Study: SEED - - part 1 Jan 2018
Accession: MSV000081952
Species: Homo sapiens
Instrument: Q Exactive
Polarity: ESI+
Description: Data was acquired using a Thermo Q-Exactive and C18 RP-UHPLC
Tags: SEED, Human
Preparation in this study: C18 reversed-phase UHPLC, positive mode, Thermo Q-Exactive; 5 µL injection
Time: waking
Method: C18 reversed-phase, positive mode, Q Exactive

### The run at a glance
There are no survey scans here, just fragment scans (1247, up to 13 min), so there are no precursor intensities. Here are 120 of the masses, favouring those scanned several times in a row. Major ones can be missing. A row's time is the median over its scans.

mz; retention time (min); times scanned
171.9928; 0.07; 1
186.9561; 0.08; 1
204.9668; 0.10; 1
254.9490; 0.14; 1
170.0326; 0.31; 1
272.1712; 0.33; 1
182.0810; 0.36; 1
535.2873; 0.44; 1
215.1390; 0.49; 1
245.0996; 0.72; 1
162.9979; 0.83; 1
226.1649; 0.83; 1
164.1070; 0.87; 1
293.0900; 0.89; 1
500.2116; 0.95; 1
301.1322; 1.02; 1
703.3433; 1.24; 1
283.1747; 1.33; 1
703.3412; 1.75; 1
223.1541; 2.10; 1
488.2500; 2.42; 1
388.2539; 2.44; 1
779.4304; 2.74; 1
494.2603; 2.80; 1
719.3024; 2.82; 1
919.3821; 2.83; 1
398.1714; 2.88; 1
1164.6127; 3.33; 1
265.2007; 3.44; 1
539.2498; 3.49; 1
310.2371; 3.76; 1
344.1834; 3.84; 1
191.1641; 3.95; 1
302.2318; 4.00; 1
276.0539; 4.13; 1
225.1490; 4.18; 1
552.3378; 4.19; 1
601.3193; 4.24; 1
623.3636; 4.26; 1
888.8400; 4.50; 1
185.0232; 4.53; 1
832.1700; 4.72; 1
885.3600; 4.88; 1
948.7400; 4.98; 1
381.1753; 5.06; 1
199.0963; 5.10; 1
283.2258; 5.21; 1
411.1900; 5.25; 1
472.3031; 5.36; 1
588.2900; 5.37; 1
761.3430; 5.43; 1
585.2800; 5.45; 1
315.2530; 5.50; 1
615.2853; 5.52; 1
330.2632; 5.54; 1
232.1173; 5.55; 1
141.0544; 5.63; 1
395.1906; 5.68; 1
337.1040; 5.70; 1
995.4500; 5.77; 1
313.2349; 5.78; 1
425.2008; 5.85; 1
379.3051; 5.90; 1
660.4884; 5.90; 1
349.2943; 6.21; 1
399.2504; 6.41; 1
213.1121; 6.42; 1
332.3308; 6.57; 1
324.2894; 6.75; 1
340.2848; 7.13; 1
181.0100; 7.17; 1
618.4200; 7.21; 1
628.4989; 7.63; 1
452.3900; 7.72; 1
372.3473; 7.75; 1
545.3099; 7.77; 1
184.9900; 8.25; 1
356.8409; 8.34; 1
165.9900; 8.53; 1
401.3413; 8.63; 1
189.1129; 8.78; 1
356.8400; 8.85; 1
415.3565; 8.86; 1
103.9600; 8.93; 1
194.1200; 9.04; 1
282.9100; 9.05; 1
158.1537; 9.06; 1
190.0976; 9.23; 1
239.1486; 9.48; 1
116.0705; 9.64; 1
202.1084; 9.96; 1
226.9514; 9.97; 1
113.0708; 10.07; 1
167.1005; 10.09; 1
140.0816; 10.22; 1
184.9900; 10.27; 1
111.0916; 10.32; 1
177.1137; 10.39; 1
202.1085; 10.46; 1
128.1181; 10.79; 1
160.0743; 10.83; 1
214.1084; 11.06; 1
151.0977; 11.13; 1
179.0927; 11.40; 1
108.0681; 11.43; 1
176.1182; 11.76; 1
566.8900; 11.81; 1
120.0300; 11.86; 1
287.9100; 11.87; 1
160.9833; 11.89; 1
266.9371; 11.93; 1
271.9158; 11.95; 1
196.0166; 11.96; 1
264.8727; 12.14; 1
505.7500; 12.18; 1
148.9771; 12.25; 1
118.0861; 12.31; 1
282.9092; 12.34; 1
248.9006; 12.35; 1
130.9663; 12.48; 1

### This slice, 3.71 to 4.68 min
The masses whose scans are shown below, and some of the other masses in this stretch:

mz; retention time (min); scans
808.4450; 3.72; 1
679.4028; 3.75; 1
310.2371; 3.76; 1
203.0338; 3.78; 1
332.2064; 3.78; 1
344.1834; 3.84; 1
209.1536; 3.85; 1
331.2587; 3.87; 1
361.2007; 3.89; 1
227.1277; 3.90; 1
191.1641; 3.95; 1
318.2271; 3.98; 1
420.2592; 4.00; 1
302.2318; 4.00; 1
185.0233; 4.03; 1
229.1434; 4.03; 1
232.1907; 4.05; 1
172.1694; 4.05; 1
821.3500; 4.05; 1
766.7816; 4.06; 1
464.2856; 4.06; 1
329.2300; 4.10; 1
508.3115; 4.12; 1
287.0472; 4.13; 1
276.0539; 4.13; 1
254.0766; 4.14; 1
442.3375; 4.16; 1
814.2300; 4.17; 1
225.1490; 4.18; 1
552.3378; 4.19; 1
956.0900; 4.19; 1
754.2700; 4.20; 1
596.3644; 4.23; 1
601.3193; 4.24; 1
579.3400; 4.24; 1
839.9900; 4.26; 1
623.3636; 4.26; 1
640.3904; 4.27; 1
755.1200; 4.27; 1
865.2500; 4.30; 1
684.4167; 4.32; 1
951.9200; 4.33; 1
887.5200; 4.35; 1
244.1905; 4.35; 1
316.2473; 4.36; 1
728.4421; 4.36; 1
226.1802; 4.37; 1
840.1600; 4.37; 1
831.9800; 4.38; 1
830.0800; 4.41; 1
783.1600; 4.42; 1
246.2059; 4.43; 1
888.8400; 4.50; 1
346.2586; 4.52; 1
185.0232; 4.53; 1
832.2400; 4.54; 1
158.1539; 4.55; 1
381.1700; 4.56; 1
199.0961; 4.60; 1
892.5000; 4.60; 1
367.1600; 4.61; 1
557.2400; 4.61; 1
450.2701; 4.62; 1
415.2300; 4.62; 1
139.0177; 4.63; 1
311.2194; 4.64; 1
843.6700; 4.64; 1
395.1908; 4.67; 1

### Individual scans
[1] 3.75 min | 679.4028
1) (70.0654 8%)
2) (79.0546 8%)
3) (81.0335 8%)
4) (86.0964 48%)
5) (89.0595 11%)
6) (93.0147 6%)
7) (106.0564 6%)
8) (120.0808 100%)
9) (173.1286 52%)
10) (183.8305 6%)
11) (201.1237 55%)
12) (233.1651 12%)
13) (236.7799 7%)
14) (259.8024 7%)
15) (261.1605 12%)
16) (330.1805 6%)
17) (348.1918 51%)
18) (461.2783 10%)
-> Ion C33H55N6O9+, likely [M+H]+ of C33H54N6O9; structure open. Confidence 0.97. Class: Polypeptides.
Peaks: m/z 70.0654 C4H8N+; m/z 79.0546 C6H7+; m/z 81.0335 C5H5O+; m/z 86.0964 C5H12N+; m/z 120.0808 C8H10N+; m/z 173.1286 C8H17N2O2+; m/z 201.1237 C9H17N2O3+; m/z 233.1651 C14H21N2O+; m/z 261.1605 C15H21N2O2+; m/z 330.1805 C18H24N3O3+; m/z 348.1918 C18H26N3O4+; m/z 461.2783 C26H39NO6+•

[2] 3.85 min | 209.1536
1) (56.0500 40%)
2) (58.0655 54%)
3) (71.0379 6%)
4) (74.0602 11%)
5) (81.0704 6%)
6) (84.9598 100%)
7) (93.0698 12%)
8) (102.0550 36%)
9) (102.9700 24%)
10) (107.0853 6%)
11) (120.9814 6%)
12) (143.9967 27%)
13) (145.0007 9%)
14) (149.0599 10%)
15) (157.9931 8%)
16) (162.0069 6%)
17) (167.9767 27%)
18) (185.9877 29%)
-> Composition C13H21O2+; not identified further. A better scan would help confirm this. Some main peaks are unassigned, so the spectrum may be mixed.

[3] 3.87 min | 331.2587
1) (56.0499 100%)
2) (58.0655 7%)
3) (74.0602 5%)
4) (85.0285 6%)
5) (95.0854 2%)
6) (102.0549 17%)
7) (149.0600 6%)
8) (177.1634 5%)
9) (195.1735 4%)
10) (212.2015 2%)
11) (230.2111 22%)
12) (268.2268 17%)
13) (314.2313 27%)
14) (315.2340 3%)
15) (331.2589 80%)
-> Ion C17H35N2O4+, likely [M+H]+ of C17H34N2O4; structure open. Confidence 0.93.
Peaks: m/z 56.0499 C3H6N+; m/z 58.0655 C3H8N+; m/z 74.0602 C3H8NO+; m/z 85.0285 C4H5O2+; m/z 102.0549 C4H8NO2+; m/z 149.0600 C9H9O2+; m/z 177.1634 C13H21+; m/z 195.1735 C13H23O+; m/z 230.2111 C13H28NO2+; m/z 268.2268 C16H30NO2+ loss of CH5NO2; m/z 314.2313 C17H32NO4+ loss of NH3; m/z 331.2589 precursor

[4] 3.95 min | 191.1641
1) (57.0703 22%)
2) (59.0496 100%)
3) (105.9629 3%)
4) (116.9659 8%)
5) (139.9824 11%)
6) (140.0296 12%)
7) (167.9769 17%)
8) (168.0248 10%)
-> Ion C10H23O3+, likely [M+H]+ of C10H22O3; structure open. Confidence 0.98.
Candidates for C10H22O3 [M+H]+, with the chance of each: 1-(1-butoxypropan-2-yloxy)propan-2-ol, CCCCOCC(C)OCC(C)O (21%); 3-(3-butoxypropoxy)propan-1-ol, CCCCOCCCOCCCO (in silico) (5%); 2-(2-butoxypropoxy)propan-1-ol, CCCCOC(C)COC(C)CO (4%); not listed (70%)
Peaks: m/z 57.0703 C4H9+; m/z 59.0496 C3H7O+

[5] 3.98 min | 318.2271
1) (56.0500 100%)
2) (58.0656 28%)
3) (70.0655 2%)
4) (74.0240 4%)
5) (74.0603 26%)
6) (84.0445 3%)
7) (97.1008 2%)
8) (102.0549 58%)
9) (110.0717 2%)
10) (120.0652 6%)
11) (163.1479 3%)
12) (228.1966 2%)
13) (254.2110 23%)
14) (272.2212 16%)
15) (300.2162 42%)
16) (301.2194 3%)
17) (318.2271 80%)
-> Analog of 3-hydroxylauroyl L-2-aminoadipic acid (CCCCCCCCCC(O)CC(=O)NC(CCCC(=O)O)C(=O)O); mass difference -42.0106, -C2H2O. So [M+H]+ of C16H31NO5. The formula is firmer than the structure.
Peaks: m/z 56.0500 C3H6N+; m/z 70.0655 C4H8N+; m/z 74.0603 C3H8NO+; m/z 97.1008 C7H13+; m/z 102.0549 C4H8NO2+; m/z 120.0652 C4H10NO3+; m/z 163.1479 C12H19+; m/z 254.2110 C15H28NO2+ loss of CH2O2 + H2O; m/z 272.2212 C15H30NO3+ loss of CH2O2; m/z 300.2162 C16H30NO4+ loss of H2O; m/z 318.2271 precursor

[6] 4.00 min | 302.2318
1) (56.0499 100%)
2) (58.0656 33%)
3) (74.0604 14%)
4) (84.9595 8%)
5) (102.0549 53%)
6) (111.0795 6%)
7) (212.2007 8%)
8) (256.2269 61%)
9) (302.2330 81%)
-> Best formula C16H31NO4 as [M+H]+; not identified further.
Peaks: m/z 56.0499 C3H6N+; m/z 58.0656 C3H8N+; m/z 74.0604 C3H8NO+; m/z 102.0549 C4H8NO2+; m/z 111.0795 C7H11O+; m/z 212.2007 C13H26NO+ loss of C3H6O3; m/z 256.2269 C15H30NO2+ loss of CH2O2; m/z 302.2330 precursor

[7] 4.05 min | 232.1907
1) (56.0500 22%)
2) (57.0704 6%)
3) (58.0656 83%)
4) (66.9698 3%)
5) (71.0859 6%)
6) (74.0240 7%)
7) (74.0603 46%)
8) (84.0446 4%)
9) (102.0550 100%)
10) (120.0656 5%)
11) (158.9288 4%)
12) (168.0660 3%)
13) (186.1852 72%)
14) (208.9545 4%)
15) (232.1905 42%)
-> Ion C12H26NO3+, likely [M+H]+ of C12H25NO3; structure open. Confidence 1.00. Class: Carboxylic acids and derivatives.
Candidates for C12H25NO3 [M+H]+, with the chance of each: 2-amino-4-octoxybutanoic acid, CCCCCCCCOCCC(N)C(=O)O (41%); not listed (59%)
Peaks: m/z 56.0500 C3H6N+; m/z 57.0704 C4H9+; m/z 58.0656 C3H8N+; m/z 71.0859 C5H11+; m/z 74.0240 C2H4NO2+; m/z 74.0603 C3H8NO+; m/z 84.0446 C4H6NO+; m/z 102.0550 C4H8NO2+; m/z 120.0656 C4H10NO3+; m/z 186.1852 C11H24NO+ loss of CH2O2; m/z 232.1905 precursor

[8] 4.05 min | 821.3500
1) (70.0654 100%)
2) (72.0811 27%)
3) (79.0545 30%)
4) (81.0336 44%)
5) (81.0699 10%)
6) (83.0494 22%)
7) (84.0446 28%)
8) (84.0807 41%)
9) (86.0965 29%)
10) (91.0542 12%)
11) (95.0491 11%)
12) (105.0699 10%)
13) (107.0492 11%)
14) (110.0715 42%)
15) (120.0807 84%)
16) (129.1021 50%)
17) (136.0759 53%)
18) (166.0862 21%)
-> By mass alone: 136.0759 C8H10NO+, 129.1021 C6H13N2O+, 120.0807 C8H10N+, 107.0492 C7H7O+, 105.0699 C8H9+, 95.0491 C6H7O+, 91.0542 C7H7+, 86.0965 C5H12N+, 84.0807 C5H10N+, 84.0446 C4H6NO+, 83.0494 C5H7O+, 81.0699 C6H9+, 81.0336 C5H5O+, 79.0545 C6H7+, 72.0811 C4H10N+, 70.0654 C4H8N+. Commonly read as 136.0759 (tyrosine immonium), 120.0807 (phenylalanine immonium), 86.0965 (leucine or isoleucine immonium), though other structures fit. No confident formula. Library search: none.

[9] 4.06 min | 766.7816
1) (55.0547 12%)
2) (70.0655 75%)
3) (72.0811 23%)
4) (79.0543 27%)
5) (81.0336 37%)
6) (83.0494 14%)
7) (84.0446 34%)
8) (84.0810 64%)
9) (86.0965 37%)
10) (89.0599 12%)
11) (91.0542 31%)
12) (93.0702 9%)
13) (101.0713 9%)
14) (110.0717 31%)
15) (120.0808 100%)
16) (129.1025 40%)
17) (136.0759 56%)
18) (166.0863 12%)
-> By mass alone: 136.0759 C8H10NO+, 129.1025 C6H13N2O+, 120.0808 C8H10N+, 101.0713 C4H9N2O+, 93.0702 C7H9+, 91.0542 C7H7+, 89.0599 C4H9O2+, 86.0965 C5H12N+, 84.0810 C5H10N+, 84.0446 C4H6NO+, 83.0494 C5H7O+, 81.0336 C5H5O+, 79.0543 C6H7+, 72.0811 C4H10N+, 70.0655 C4H8N+, 55.0547 C4H7+. Commonly read as 136.0759 (tyrosine immonium), 120.0808 (phenylalanine immonium), 91.0542 (benzyl or tropylium), though other structures fit. No confident formula. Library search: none.

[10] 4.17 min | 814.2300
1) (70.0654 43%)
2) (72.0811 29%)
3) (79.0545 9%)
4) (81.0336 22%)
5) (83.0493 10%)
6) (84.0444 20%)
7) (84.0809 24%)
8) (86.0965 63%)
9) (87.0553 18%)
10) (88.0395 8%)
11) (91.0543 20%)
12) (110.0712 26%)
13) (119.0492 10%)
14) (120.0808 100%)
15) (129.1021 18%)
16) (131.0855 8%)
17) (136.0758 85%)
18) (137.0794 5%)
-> By mass alone: 136.0758 C8H10NO+, 131.0855 C10H11+, 120.0808 C8H10N+, 110.0712 C5H8N3+, 91.0543 C7H7+, 88.0395 C3H6NO2+, 87.0553 C3H7N2O+, 86.0965 C5H12N+, 84.0809 C5H10N+, 84.0444 C4H6NO+, 83.0493 C5H7O+, 81.0336 C5H5O+, 79.0545 C6H7+, 72.0811 C4H10N+, 70.0654 C4H8N+. Commonly read as 136.0758 (tyrosine immonium), 120.0808 (phenylalanine immonium), 110.0712 (histidine immonium), though other structures fit. No confident formula. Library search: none.

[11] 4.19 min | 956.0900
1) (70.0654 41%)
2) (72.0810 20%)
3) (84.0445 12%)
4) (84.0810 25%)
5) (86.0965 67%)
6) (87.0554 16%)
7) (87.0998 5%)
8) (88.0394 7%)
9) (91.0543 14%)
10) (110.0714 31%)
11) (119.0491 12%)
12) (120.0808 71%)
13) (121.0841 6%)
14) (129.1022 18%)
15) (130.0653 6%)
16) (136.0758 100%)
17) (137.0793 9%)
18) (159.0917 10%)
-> By mass alone: 159.0917 C10H11N2+, 136.0758 C8H10NO+, 130.0653 C9H8N+, 129.1022 C6H13N2O+, 120.0808 C8H10N+, 110.0714 C5H8N3+, 91.0543 C7H7+, 88.0394 C3H6NO2+, 87.0554 C3H7N2O+, 86.0965 C5H12N+, 84.0810 C5H10N+, 84.0445 C4H6NO+, 72.0810 C4H10N+, 70.0654 C4H8N+. Commonly read as 136.0758 (tyrosine immonium), 120.0808 (phenylalanine immonium), 110.0714 (histidine immonium), though other structures fit. No confident formula. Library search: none.

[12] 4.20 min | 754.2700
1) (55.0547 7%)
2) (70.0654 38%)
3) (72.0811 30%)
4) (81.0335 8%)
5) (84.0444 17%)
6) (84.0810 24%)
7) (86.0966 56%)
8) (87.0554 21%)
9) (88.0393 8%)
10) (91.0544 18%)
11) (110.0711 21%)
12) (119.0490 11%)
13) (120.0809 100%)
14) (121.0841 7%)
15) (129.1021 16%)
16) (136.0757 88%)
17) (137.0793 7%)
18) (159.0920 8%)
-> Level 4: C26H47N3O22 | [M+H]+.
Peaks: m/z 55.0547 C4H7+; m/z 70.0654 C4H8N+; m/z 72.0811 C4H10N+; m/z 81.0335 C5H5O+; m/z 84.0444 C4H6NO+; m/z 84.0810 C5H10N+; m/z 86.0966 C5H12N+; m/z 87.0554 C3H7N2O+; m/z 88.0393 C3H6NO2+; m/z 91.0544 C7H7+; m/z 110.0711 C5H8N3+; m/z 119.0490 C8H7O+; m/z 120.0809 C8H10N+; m/z 129.1021 C6H13N2O+; m/z 136.0757 C8H10NO+; m/z 159.0920 C10H11N2+

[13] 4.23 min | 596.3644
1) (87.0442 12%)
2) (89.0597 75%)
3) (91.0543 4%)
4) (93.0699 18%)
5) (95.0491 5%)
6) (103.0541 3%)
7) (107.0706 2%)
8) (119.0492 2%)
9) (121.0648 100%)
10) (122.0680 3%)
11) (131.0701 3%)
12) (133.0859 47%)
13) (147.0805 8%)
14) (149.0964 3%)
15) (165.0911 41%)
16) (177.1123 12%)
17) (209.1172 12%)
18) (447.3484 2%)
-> Likely OCCOCCOCCOCCOCCOCCOCCOCCOCCOCCOCCOc1ccccc1 (C28H50O12, [M+NH4]+). Confidence 0.77.
Candidates for C28H50O12 [M+NH4]+, with the chance of each: OCCOCCOCCOCCOCCOCCOCCOCCOCCOCCOCCOc1ccccc1 (77%); not listed (23%)
Peaks: m/z 87.0442 C4H7O2+; m/z 89.0597 C4H9O2+; m/z 91.0543 C7H7+; m/z 93.0699 C7H9+; m/z 95.0491 C6H7O+; m/z 121.0648 C8H9O+; m/z 133.0859 C6H13O3+; m/z 147.0805 C10H11O+; m/z 165.0911 C10H13O2+; m/z 177.1123 C8H17O4+; m/z 209.1172 C12H17O3+

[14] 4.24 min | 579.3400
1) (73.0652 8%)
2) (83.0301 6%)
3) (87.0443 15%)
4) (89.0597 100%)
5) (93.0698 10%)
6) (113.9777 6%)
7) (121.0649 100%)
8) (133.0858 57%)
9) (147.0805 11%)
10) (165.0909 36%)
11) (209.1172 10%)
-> Comes out with scan 13, and together they fit one molecule, C28H50O12, as [M+NH4]+ there and [M+H]+ here. Tentatively OCCOCCOCCOCCOCCOCCOCCOCCOCCOCCOCCOc1ccccc1 (C28H50O12, [M+H]+). Confidence 0.68.
Candidates for C28H50O12 [M+H]+, with the chance of each: OCCOCCOCCOCCOCCOCCOCCOCCOCCOCCOCCOc1ccccc1 (68%); not listed (32%)
Peaks: m/z 73.0652 C4H9O+; m/z 87.0443 C4H7O2+; m/z 89.0597 C4H9O2+; m/z 93.0698 C7H9+; m/z 121.0649 C8H9O+; m/z 133.0858 C6H13O3+; m/z 147.0805 C10H11O+; m/z 165.0909 C10H13O2+; m/z 209.1172 C12H17O3+

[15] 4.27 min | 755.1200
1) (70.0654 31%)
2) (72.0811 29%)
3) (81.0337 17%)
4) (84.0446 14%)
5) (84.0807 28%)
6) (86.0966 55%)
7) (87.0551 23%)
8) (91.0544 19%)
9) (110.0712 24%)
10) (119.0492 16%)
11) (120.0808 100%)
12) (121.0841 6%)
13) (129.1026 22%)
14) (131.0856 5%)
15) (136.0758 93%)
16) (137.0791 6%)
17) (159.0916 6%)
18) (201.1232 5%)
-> By mass alone: 159.0916 C10H11N2+, 136.0758 C8H10NO+, 129.1026 C6H13N2O+, 120.0808 C8H10N+, 110.0712 C5H8N3+, 91.0544 C7H7+, 87.0551 C3H7N2O+, 86.0966 C5H12N+, 84.0807 C5H10N+, 84.0446 C4H6NO+, 81.0337 C5H5O+, 72.0811 C4H10N+, 70.0654 C4H8N+. Commonly read as 136.0758 (tyrosine immonium), 120.0808 (phenylalanine immonium), 110.0712 (histidine immonium), though other structures fit. No confident formula. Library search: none.

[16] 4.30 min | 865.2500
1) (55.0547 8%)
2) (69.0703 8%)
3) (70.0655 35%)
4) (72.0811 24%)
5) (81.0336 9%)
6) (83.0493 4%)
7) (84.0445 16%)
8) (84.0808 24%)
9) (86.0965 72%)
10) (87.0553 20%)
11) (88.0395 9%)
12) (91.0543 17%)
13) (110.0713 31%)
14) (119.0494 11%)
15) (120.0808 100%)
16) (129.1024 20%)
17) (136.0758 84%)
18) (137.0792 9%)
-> By mass alone: 136.0758 C8H10NO+, 129.1024 C6H13N2O+, 120.0808 C8H10N+, 110.0713 C5H8N3+, 91.0543 C7H7+, 88.0395 C3H6NO2+, 87.0553 C3H7N2O+, 86.0965 C5H12N+, 84.0808 C5H10N+, 84.0445 C4H6NO+, 81.0336 C5H5O+, 72.0811 C4H10N+, 70.0655 C4H8N+, 69.0703 C5H9+, 55.0547 C4H7+. Commonly read as 136.0758 (tyrosine immonium), 120.0808 (phenylalanine immonium), 110.0713 (histidine immonium), though other structures fit. No confident formula. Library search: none.

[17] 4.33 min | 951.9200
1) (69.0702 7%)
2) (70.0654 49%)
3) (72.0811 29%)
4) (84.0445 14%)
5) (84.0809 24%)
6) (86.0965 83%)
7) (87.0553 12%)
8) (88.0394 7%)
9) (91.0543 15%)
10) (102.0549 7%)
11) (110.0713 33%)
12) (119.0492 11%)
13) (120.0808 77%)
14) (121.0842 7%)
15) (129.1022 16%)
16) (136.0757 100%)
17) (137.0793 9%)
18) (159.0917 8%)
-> By mass alone: 159.0917 C10H11N2+, 136.0757 C8H10NO+, 129.1022 C6H13N2O+, 120.0808 C8H10N+, 110.0713 C5H8N3+, 102.0549 C4H8NO2+, 91.0543 C7H7+, 88.0394 C3H6NO2+, 87.0553 C3H7N2O+, 86.0965 C5H12N+, 84.0809 C5H10N+, 84.0445 C4H6NO+, 72.0811 C4H10N+, 70.0654 C4H8N+, 69.0702 C5H9+. Commonly read as 136.0757 (tyrosine immonium), 120.0808 (phenylalanine immonium), 110.0713 (histidine immonium), though other structures fit. No confident formula. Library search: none.

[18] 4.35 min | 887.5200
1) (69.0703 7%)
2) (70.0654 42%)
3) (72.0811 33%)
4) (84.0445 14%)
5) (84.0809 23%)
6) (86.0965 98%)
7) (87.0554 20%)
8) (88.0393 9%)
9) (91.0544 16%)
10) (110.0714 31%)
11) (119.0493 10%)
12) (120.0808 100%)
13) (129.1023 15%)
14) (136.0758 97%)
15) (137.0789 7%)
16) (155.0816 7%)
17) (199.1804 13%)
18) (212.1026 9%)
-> By mass alone: 155.0816 C7H11N2O2+, 136.0758 C8H10NO+, 129.1023 C6H13N2O+, 120.0808 C8H10N+, 91.0544 C7H7+, 88.0393 C3H6NO2+, 87.0554 C3H7N2O+, 86.0965 C5H12N+, 84.0809 C5H10N+, 84.0445 C4H6NO+, 72.0811 C4H10N+, 70.0654 C4H8N+, 69.0703 C5H9+. Commonly read as 136.0758 (tyrosine immonium), 120.0808 (phenylalanine immonium), 91.0544 (benzyl or tropylium), though other structures fit. No confident formula. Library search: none.

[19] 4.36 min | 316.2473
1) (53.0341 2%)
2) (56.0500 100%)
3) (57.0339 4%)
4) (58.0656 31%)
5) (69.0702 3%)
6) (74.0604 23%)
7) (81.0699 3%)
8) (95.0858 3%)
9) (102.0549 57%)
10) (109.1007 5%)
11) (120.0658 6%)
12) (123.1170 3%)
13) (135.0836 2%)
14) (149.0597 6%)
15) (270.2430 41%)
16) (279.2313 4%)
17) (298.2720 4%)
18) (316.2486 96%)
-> Composition C17H34NO4+; not identified further. Confidence 1.00. Class: Carboxylic acids and derivatives.
Peaks: m/z 56.0500 C3H6N+; m/z 57.0339 C3H5O+; m/z 58.0656 C3H8N+; m/z 74.0604 C3H8NO+; m/z 102.0549 C4H8NO2+; m/z 109.1007 C8H13+; m/z 120.0658 C4H10NO3+; m/z 149.0597 C9H9O2+; m/z 270.2430 C16H32NO2+ loss of CH2O2; m/z 316.2486 precursor

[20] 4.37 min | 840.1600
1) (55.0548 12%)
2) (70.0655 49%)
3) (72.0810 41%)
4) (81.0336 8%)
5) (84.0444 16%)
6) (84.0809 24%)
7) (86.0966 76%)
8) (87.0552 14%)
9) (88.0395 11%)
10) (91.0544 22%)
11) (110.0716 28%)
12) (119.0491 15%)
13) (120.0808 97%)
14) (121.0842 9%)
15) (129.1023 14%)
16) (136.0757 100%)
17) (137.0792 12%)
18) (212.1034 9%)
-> By mass alone: 136.0757 C8H10NO+, 129.1023 C6H13N2O+, 120.0808 C8H10N+, 91.0544 C7H7+, 88.0395 C3H6NO2+, 87.0552 C3H7N2O+, 86.0966 C5H12N+, 84.0809 C5H10N+, 84.0444 C4H6NO+, 81.0336 C5H5O+, 72.0810 C4H10N+, 70.0655 C4H8N+, 55.0548 C4H7+. Commonly read as 136.0757 (tyrosine immonium), 120.0808 (phenylalanine immonium), 91.0544 (benzyl or tropylium), though other structures fit. No confident formula. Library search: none.

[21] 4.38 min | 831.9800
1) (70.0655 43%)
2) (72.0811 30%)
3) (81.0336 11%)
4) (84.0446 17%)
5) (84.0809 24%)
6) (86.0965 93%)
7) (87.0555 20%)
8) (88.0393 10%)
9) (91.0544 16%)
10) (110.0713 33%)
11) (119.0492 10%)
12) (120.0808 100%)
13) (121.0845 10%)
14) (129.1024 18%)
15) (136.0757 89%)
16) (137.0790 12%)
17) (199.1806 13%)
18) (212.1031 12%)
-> By mass alone: 136.0757 C8H10NO+, 129.1024 C6H13N2O+, 120.0808 C8H10N+, 110.0713 C5H8N3+, 91.0544 C7H7+, 88.0393 C3H6NO2+, 87.0555 C3H7N2O+, 86.0965 C5H12N+, 84.0809 C5H10N+, 84.0446 C4H6NO+, 81.0336 C5H5O+, 72.0811 C4H10N+, 70.0655 C4H8N+. Commonly read as 136.0757 (tyrosine immonium), 120.0808 (phenylalanine immonium), 110.0713 (histidine immonium), though other structures fit. No confident formula. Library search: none.

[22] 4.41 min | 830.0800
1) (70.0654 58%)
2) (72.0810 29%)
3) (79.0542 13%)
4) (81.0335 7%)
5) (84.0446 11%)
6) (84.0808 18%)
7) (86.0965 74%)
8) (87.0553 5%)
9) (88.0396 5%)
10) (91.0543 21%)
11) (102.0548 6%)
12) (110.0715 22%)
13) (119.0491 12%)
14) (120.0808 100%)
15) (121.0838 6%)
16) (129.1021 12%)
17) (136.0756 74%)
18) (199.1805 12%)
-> By mass alone: 136.0756 C8H10NO+, 129.1021 C6H13N2O+, 120.0808 C8H10N+, 102.0548 C4H8NO2+, 91.0543 C7H7+, 88.0396 C3H6NO2+, 86.0965 C5H12N+, 84.0808 C5H10N+, 84.0446 C4H6NO+, 81.0335 C5H5O+, 79.0542 C6H7+, 72.0810 C4H10N+, 70.0654 C4H8N+. Commonly read as 136.0756 (tyrosine immonium), 120.0808 (phenylalanine immonium), 91.0543 (benzyl or tropylium), though other structures fit. No confident formula. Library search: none.

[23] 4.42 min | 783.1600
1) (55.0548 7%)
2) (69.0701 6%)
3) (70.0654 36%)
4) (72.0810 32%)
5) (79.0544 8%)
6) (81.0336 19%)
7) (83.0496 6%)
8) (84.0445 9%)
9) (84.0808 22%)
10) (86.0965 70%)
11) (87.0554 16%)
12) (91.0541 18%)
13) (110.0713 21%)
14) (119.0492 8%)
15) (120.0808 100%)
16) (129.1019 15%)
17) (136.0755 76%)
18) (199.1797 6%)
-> By mass alone: 120.0808 C8H10N+, 110.0713 C5H8N3+, 91.0541 C7H7+, 87.0554 C3H7N2O+, 86.0965 C5H12N+, 84.0808 C5H10N+, 84.0445 C4H6NO+, 83.0496 C5H7O+, 81.0336 C5H5O+, 79.0544 C6H7+, 72.0810 C4H10N+, 70.0654 C4H8N+, 69.0701 C5H9+, 55.0548 C4H7+. Commonly read as 120.0808 (phenylalanine immonium), 110.0713 (histidine immonium), 91.0541 (benzyl or tropylium), though other structures fit. No confident formula. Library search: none.

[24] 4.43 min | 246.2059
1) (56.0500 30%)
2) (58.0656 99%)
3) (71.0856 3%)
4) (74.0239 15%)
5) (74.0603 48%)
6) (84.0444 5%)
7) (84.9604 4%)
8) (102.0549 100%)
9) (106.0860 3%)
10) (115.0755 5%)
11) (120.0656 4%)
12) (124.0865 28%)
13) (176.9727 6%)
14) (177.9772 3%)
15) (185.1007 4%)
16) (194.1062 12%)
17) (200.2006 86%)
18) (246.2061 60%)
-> Ion C13H28NO3+, likely [M+H]+ of C13H27NO3; structure open. Confidence 0.99. Class: Carboxylic acids and derivatives.
Peaks: m/z 56.0500 C3H6N+; m/z 58.0656 C3H8N+; m/z 74.0239 C2H4NO2+; m/z 74.0603 C3H8NO+; m/z 84.0444 C4H6NO+; m/z 102.0549 C4H8NO2+; m/z 115.0755 C6H11O2+; m/z 200.2006 C12H26NO+ loss of CH2O2; m/z 246.2061 precursor

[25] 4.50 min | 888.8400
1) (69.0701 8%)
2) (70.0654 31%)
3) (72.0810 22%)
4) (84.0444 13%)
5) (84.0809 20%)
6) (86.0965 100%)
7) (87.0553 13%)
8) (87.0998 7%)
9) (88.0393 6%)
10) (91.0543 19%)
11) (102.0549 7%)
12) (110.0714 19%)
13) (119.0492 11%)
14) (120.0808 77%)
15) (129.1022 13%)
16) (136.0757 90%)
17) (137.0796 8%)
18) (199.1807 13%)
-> By mass alone: 136.0757 C8H10NO+, 129.1022 C6H13N2O+, 120.0808 C8H10N+, 102.0549 C4H8NO2+, 91.0543 C7H7+, 88.0393 C3H6NO2+, 87.0553 C3H7N2O+, 86.0965 C5H12N+, 84.0809 C5H10N+, 84.0444 C4H6NO+, 72.0810 C4H10N+, 70.0654 C4H8N+, 69.0701 C5H9+. Commonly read as 136.0757 (tyrosine immonium), 120.0808 (phenylalanine immonium), 91.0543 (benzyl or tropylium), though other structures fit. No confident formula. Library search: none.

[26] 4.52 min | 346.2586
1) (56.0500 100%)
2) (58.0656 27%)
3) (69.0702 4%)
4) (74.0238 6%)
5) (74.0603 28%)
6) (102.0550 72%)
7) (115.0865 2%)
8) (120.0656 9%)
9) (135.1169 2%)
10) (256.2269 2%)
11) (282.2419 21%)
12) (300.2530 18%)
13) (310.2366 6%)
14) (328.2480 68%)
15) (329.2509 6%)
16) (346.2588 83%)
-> Ion C18H36NO5+, likely [M+H]+ of C18H35NO5; structure open. Confidence 0.94.
Peaks: m/z 56.0500 C3H6N+; m/z 58.0656 C3H8N+; m/z 69.0702 C5H9+; m/z 74.0238 C2H4NO2+; m/z 74.0603 C3H8NO+; m/z 102.0550 C4H8NO2+; m/z 120.0656 C4H10NO3+; m/z 282.2419 C17H32NO2+ loss of CH2O2 + H2O; m/z 300.2530 C17H34NO3+ loss of CH2O2; m/z 310.2366 C18H32NO3+ loss of 2 H2O; m/z 328.2480 C18H34NO4+ loss of H2O; m/z 346.2588 precursor

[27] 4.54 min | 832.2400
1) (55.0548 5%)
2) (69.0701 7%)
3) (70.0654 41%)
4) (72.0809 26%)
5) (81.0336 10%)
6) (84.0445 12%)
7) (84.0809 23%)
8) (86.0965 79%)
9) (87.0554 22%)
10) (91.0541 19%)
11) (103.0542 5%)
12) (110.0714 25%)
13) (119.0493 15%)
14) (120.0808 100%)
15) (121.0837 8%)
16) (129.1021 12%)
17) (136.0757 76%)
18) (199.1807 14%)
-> By mass alone: 136.0757 C8H10NO+, 120.0808 C8H10N+, 91.0541 C7H7+, 87.0554 C3H7N2O+, 86.0965 C5H12N+, 84.0809 C5H10N+, 84.0445 C4H6NO+, 81.0336 C5H5O+, 72.0809 C4H10N+, 70.0654 C4H8N+, 69.0701 C5H9+. Commonly read as 136.0757 (tyrosine immonium), 120.0808 (phenylalanine immonium), 91.0541 (benzyl or tropylium), though other structures fit. No confident formula. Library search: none.

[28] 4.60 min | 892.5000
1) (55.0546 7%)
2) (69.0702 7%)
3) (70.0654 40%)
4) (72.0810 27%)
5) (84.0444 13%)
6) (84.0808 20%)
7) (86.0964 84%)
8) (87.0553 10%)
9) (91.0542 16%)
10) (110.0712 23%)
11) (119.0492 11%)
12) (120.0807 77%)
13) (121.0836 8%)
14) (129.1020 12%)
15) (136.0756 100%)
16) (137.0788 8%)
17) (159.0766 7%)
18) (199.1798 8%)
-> By mass alone: 159.0766 C6H11N2O3+, 136.0756 C8H10NO+, 120.0807 C8H10N+, 110.0712 C5H8N3+, 91.0542 C7H7+, 87.0553 C3H7N2O+, 86.0964 C5H12N+, 84.0808 C5H10N+, 84.0444 C4H6NO+, 72.0810 C4H10N+, 70.0654 C4H8N+, 69.0702 C5H9+, 55.0546 C4H7+. Commonly read as 136.0756 (tyrosine immonium), 120.0807 (phenylalanine immonium), 110.0712 (histidine immonium), though other structures fit. No confident formula. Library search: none.

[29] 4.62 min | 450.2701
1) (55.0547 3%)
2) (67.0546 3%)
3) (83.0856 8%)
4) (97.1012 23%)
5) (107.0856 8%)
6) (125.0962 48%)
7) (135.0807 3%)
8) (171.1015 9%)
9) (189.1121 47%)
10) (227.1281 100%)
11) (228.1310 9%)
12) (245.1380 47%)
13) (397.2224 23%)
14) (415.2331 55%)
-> Ion formula probably C21H40NO9+.
Peaks: m/z 83.0856 C6H11+; m/z 97.1012 C7H13+; m/z 107.0856 C8H11+; m/z 125.0962 C8H13O+; m/z 171.1015 C9H15O3+; m/z 189.1121 C9H17O4+; m/z 227.1281 C12H19O4+; m/z 245.1380 C12H21O5+; m/z 397.2224 C21H33O7+ loss of 2 H2O + NH3; m/z 415.2331 C21H35O8+ loss of H2O + NH3

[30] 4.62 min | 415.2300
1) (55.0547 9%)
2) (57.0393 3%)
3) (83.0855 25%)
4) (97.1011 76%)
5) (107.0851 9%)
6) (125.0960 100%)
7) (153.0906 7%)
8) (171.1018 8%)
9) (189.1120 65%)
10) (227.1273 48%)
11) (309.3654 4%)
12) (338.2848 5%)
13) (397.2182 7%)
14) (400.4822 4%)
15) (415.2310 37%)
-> Composition C21H35O8+; not identified further. Confidence 0.96.
Peaks: m/z 55.0547 C4H7+; m/z 83.0855 C6H11+; m/z 97.1011 C7H13+; m/z 107.0851 C8H11+; m/z 125.0960 C8H13O+; m/z 153.0906 C9H13O2+; m/z 171.1018 C9H15O3+; m/z 189.1120 C9H17O4+; m/z 227.1273 C12H19O4+; m/z 415.2310 precursor

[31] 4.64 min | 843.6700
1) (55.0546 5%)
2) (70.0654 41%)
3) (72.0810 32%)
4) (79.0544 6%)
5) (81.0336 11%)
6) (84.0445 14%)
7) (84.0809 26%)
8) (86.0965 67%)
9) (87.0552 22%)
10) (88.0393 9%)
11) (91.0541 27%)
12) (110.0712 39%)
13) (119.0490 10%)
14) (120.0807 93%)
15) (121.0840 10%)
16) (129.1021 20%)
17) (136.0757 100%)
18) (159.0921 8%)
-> By mass alone: 159.0921 C10H11N2+, 136.0757 C8H10NO+, 129.1021 C6H13N2O+, 120.0807 C8H10N+, 110.0712 C5H8N3+, 91.0541 C7H7+, 88.0393 C3H6NO2+, 87.0552 C3H7N2O+, 86.0965 C5H12N+, 84.0809 C5H10N+, 84.0445 C4H6NO+, 81.0336 C5H5O+, 79.0544 C6H7+, 72.0810 C4H10N+, 70.0654 C4H8N+. Commonly read as 136.0757 (tyrosine immonium), 120.0807 (phenylalanine immonium), 110.0712 (histidine immonium), though other structures fit. No confident formula. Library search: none.

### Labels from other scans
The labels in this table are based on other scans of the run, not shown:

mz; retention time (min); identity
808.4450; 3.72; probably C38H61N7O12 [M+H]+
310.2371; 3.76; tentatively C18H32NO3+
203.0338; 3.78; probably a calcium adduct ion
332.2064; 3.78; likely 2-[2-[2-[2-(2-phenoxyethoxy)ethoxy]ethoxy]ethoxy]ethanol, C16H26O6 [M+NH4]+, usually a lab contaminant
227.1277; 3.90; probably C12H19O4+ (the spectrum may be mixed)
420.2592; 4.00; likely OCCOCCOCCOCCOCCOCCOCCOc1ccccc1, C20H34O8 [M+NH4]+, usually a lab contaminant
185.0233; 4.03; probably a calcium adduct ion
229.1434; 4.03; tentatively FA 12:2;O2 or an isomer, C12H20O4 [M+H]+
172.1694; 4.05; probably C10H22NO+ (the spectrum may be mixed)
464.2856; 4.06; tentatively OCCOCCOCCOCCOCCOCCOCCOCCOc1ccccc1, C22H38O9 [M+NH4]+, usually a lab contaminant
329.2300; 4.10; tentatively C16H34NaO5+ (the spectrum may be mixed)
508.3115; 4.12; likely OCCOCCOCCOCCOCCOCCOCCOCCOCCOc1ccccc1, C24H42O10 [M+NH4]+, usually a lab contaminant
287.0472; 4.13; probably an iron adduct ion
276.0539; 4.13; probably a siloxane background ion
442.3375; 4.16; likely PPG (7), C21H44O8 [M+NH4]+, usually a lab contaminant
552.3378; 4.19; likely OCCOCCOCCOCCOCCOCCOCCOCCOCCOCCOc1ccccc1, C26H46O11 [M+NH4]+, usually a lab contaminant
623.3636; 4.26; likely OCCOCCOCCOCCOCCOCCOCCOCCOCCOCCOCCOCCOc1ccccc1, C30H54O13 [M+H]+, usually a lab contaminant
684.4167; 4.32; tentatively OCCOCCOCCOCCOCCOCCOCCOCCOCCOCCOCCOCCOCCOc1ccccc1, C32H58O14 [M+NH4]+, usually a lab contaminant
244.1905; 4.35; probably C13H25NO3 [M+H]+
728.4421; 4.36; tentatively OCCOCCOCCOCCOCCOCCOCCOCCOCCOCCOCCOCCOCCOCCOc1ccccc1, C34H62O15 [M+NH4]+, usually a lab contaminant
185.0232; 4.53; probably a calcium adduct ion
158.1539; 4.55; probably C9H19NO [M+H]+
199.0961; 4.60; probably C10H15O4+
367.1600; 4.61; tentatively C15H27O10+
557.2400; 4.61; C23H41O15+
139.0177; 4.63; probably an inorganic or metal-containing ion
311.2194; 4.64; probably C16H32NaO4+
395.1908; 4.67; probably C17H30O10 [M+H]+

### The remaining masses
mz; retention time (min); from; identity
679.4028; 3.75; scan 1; probably C33H54N6O9 [M+H]+
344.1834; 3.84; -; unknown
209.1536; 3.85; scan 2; probably C13H21O2+ (the spectrum may be mixed)
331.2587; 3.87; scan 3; probably C17H34N2O4 [M+H]+
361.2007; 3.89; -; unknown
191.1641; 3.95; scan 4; probably C10H22O3 [M+H]+
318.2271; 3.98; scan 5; probably C16H31NO5 [M+H]+
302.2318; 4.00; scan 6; probably C16H31NO4 [M+H]+
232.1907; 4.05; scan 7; probably C12H25NO3 [M+H]+
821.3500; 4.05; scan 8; unknown
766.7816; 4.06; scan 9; unknown
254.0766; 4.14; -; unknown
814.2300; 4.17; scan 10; unknown
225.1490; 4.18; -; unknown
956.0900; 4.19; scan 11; unknown
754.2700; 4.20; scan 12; probably C26H47N3O22 [M+H]+
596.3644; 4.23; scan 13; likely OCCOCCOCCOCCOCCOCCOCCOCCOCCOCCOCCOc1ccccc1, C28H50O12 [M+NH4]+, usually a lab contaminant
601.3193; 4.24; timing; probably [M+Na]+ of the molecule that gives 596.3644 (likely OCCOCCOCCOCCOCCOCCOCCOCCOCCOCCOCCOc1ccccc1), usually a lab contaminant
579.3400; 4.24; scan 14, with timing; probably [M+H]+ of the molecule that gives 596.3644 (likely OCCOCCOCCOCCOCCOCCOCCOCCOCCOCCOCCOc1ccccc1), usually a lab contaminant
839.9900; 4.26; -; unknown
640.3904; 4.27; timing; probably [M+NH4]+ of the molecule that gives 623.3636 (C30H54O13), usually a lab contaminant
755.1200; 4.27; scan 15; unknown
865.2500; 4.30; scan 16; unknown
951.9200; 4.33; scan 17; unknown
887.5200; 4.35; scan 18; unknown
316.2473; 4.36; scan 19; C17H34NO4+
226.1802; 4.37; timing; probably [M+H-H2O]+ of the molecule that gives 244.1905 (C13H25NO3)
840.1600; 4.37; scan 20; unknown
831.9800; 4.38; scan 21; unknown
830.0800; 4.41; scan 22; unknown
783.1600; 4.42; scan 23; unknown
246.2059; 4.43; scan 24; probably C13H27NO3 [M+H]+
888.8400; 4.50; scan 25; unknown
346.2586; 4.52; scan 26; probably C18H35NO5 [M+H]+
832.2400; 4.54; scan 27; unknown
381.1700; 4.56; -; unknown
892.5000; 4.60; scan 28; unknown
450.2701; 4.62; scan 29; tentatively C21H40NO9+
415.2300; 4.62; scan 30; C21H35O8+
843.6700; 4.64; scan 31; unknown

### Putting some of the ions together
- At 4.23 min, 3 masses probably come from one molecule, likely OCCOCCOCCOCCOCCOCCOCCOCCOCCOCCOCCOc1ccccc1 (C28H50O12), usually a lab contaminant: 596.3644 [M+NH4]+, 579.3400 [M+H]+ and 601.3193 [M+Na]+.
- At 4.26 min, 2 masses probably come from one molecule, likely OCCOCCOCCOCCOCCOCCOCCOCCOCCOCCOCCOCCOc1ccccc1 (C30H54O13), usually a lab contaminant: 623.3636 [M+H]+ and 640.3904 [M+NH4]+.
- At 4.35 min, 2 masses probably come from one molecule, C13H25NO3: 244.1905 [M+H]+ and 226.1802 [M+H-H2O]+.